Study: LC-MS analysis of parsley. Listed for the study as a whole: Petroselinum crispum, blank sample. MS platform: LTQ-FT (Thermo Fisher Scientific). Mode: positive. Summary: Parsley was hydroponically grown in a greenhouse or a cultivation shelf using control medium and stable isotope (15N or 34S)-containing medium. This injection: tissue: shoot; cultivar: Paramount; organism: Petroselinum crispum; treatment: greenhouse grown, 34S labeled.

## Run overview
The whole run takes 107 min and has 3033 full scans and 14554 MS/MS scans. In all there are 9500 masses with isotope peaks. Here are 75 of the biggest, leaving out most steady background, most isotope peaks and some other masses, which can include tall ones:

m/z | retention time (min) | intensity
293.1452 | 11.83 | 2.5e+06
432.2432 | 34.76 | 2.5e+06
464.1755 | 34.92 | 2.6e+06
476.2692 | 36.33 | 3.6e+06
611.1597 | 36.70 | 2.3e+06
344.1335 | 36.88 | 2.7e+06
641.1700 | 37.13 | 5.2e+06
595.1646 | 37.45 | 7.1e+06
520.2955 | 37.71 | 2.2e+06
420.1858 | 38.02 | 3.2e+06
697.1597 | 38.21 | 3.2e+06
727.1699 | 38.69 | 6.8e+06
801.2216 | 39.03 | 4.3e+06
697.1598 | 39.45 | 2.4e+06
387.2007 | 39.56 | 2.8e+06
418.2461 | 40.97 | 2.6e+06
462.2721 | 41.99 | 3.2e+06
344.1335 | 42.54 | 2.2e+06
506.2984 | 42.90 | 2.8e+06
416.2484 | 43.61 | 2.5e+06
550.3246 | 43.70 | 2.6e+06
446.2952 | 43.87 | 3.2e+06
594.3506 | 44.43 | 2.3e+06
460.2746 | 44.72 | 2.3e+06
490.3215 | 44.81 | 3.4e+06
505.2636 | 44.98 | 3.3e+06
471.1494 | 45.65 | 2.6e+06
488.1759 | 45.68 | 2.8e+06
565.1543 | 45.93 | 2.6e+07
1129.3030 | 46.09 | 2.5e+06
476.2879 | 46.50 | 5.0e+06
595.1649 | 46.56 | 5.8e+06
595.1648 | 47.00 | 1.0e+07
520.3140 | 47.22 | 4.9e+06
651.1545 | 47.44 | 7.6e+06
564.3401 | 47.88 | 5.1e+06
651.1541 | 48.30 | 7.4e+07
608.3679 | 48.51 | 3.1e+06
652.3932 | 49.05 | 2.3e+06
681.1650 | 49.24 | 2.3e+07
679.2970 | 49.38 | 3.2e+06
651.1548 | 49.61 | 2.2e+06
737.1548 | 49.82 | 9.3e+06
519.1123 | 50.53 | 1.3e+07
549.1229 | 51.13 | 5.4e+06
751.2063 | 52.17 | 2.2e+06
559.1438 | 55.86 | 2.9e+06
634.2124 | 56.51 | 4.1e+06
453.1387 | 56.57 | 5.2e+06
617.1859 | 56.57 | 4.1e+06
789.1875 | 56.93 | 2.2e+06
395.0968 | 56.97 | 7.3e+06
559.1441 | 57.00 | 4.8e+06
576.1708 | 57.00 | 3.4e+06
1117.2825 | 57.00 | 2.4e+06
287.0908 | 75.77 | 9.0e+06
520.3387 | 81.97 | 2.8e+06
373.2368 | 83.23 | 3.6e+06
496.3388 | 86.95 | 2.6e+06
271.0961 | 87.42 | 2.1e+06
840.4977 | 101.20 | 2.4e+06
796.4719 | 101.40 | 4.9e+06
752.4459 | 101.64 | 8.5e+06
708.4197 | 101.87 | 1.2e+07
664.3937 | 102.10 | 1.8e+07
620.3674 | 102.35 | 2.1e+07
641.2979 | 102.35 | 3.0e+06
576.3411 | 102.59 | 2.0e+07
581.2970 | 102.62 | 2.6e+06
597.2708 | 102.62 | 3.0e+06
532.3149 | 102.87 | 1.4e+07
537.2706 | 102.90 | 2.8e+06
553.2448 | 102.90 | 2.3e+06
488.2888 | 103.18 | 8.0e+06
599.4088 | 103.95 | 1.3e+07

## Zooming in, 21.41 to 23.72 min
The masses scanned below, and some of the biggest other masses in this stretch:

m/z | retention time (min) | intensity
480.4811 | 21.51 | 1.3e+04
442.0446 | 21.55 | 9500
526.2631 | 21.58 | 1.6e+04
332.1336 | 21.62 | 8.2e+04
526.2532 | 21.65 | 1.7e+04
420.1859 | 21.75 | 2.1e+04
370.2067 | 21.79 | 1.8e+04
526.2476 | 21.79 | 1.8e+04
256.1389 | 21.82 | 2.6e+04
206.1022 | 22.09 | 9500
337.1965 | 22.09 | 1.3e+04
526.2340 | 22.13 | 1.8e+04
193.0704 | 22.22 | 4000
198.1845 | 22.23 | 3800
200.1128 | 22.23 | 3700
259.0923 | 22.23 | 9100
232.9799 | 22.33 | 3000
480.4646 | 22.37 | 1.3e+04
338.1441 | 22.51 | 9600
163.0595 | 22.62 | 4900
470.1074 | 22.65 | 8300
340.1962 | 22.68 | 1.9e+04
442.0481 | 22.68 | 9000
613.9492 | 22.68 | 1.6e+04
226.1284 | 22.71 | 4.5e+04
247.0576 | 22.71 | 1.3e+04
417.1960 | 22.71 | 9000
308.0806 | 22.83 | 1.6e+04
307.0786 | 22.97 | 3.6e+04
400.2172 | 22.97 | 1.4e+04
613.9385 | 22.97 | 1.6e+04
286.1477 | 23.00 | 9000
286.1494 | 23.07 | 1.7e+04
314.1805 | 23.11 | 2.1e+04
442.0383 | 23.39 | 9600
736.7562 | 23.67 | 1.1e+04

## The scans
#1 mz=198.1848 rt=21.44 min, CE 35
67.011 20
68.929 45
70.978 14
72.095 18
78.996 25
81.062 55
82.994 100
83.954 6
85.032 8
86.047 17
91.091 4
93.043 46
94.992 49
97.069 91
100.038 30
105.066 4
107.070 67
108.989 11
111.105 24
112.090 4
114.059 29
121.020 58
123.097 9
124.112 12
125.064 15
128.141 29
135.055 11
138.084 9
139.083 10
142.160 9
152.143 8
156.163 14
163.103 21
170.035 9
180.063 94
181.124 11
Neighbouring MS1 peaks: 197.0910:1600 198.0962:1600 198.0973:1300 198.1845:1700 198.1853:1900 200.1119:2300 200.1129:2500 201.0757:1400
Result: Best ion formula, uncertain: C12H24NO+. Much of the strong signal is not assigned to this ion. The spectrum may be mixed.

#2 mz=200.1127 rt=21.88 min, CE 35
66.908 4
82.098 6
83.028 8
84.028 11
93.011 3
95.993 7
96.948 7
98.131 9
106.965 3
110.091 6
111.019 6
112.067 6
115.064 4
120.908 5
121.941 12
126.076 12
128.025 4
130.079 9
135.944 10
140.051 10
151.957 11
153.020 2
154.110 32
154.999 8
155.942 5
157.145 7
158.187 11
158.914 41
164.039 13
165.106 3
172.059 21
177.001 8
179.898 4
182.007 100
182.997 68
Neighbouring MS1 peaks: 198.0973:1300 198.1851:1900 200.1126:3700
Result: Unknown.

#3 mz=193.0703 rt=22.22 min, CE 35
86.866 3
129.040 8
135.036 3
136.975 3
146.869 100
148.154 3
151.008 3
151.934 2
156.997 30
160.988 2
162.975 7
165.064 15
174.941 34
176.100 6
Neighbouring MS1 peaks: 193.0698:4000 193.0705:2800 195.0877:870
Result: Best ion formula, uncertain: C7H13O6+. A better scan would help confirm this. Much of the strong signal is not assigned to this ion.

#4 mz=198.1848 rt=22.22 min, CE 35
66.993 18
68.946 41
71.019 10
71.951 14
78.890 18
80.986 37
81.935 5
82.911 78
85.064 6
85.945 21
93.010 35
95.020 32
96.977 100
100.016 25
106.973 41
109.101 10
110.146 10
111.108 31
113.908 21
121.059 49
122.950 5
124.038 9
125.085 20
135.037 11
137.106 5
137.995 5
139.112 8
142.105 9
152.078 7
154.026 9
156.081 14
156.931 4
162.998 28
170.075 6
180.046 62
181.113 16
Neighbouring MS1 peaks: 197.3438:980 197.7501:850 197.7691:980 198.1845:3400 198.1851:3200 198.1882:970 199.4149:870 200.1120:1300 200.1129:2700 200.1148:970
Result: Unknown. The spectrum may be mixed.

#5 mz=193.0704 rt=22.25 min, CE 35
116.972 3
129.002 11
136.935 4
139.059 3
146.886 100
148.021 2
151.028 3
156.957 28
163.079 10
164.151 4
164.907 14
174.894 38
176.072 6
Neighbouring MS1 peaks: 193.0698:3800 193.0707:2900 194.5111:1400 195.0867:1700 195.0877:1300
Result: Best ion formula, uncertain: C7H13O6+. A better scan would help confirm this. Much of the strong signal is not assigned to this ion.

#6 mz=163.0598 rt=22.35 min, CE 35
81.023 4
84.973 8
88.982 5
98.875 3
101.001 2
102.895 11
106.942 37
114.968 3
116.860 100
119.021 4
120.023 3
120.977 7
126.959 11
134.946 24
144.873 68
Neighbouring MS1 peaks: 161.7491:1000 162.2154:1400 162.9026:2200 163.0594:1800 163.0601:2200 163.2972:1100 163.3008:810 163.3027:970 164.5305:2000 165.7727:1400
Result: Best ion formula, uncertain: C6H11O5+. This ion alone may not settle the call. Much of the strong signal is not assigned to this ion. The spectrum may be mixed.

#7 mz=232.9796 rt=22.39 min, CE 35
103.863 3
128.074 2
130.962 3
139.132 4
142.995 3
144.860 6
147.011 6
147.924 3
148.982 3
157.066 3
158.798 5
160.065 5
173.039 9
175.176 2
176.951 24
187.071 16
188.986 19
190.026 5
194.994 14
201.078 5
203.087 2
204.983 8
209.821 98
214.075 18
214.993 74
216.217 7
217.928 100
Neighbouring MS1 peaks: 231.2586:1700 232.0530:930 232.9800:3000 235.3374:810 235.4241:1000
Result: Reads as inorganic or metal-containing ion. A better scan would help confirm this.

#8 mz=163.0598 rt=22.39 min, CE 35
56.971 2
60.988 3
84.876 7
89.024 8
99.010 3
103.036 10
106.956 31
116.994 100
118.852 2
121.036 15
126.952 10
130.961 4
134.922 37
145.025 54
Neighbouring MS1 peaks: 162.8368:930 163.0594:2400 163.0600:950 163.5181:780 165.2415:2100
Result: Best ion formula, uncertain: C6H11O5+. This ion alone may not settle the call. Much of the strong signal is not assigned to this ion. The spectrum may be mixed.

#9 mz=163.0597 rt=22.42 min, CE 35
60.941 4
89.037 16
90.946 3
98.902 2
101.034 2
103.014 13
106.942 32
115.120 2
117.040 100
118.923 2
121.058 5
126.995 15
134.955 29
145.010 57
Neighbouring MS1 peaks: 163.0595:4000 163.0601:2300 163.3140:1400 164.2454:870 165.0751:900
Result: Best ion formula, uncertain: C6H11O5+. This ion alone may not settle the call. Much of the strong signal is not assigned to this ion.

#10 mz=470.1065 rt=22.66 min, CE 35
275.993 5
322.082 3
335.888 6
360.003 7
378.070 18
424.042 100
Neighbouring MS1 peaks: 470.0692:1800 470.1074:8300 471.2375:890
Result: Candidate ion formulas, none certain: C15H24N3O12S+, score 0.11.

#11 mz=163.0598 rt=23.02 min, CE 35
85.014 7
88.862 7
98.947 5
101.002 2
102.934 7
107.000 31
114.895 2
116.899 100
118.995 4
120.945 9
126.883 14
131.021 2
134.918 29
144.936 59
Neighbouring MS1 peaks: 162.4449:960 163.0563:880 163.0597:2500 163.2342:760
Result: Best ion formula, uncertain: C6H11O5+. A better scan would help confirm this. Much of the strong signal is not assigned to this ion. The spectrum may be mixed.

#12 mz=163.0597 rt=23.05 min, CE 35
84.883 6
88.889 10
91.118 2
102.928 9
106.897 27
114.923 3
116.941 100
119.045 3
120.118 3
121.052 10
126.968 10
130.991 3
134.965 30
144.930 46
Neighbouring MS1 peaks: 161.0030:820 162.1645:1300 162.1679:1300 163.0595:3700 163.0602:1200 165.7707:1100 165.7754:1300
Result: Best ion formula, uncertain: C6H11O5+. A better scan would help confirm this. Much of the strong signal is not assigned to this ion.

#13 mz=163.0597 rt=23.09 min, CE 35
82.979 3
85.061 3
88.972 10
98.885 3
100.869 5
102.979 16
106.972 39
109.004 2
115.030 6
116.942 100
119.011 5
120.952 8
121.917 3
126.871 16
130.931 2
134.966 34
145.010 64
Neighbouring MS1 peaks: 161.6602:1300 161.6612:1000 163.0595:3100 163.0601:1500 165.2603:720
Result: Best ion formula, uncertain: C6H11O5+. A better scan would help confirm this. Much of the strong signal is not assigned to this ion.

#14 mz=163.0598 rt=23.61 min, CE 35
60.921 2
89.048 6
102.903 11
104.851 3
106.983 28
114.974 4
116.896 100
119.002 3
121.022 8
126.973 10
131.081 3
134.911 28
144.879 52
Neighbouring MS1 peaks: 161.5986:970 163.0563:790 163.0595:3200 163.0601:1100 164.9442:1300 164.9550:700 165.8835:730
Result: Best ion formula, uncertain: C6H11O5+. This ion alone may not settle the call. Much of the strong signal is not assigned to this ion.

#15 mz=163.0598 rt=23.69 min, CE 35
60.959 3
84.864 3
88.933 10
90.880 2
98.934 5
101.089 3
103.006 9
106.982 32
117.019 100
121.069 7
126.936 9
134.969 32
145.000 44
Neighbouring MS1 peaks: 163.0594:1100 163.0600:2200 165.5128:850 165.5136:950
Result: Best ion formula, uncertain: C6H11O5+. This ion alone may not settle the call. Much of the strong signal is not assigned to this ion.

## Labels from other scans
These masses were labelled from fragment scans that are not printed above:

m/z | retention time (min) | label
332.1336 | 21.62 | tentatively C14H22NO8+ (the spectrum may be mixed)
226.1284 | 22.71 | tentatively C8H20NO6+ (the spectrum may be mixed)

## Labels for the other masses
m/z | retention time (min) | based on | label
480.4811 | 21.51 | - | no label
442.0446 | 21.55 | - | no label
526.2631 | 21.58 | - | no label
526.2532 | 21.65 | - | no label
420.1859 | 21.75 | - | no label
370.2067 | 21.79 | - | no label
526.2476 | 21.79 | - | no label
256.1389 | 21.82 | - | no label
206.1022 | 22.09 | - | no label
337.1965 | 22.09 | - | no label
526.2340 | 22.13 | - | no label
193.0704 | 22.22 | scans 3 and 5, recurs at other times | tentatively C7H13O6+ (the spectrum may be mixed) (perhaps background, or a peak's tail)
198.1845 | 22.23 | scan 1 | tentatively C12H24NO+ (the spectrum may be mixed)
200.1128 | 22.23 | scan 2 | no label
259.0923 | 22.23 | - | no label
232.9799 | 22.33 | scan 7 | probably an inorganic or metal-containing ion
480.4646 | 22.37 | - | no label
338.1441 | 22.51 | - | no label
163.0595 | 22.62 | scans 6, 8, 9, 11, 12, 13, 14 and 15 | tentatively C6H11O5+ (the spectrum may be mixed)
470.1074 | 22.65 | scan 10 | no label
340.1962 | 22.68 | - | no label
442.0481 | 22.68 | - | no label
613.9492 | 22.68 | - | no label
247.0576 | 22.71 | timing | probably [M+K]+ of the molecule that gives 226.1284 (tentatively C8H16O6)
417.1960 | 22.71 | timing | probably [2M+H]+ of the molecule that gives 226.1284 (tentatively C8H16O6)
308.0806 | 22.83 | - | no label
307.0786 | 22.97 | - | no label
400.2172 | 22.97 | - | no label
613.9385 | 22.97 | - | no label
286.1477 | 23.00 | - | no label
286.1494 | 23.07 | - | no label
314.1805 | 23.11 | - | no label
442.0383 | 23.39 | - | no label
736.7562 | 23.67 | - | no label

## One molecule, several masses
- At 22.71 min, 3 masses probably come from one molecule, C8H16O6: 226.1284 [M+NH4]+, 247.0576 [M+K]+ and 417.1960 [2M+H]+.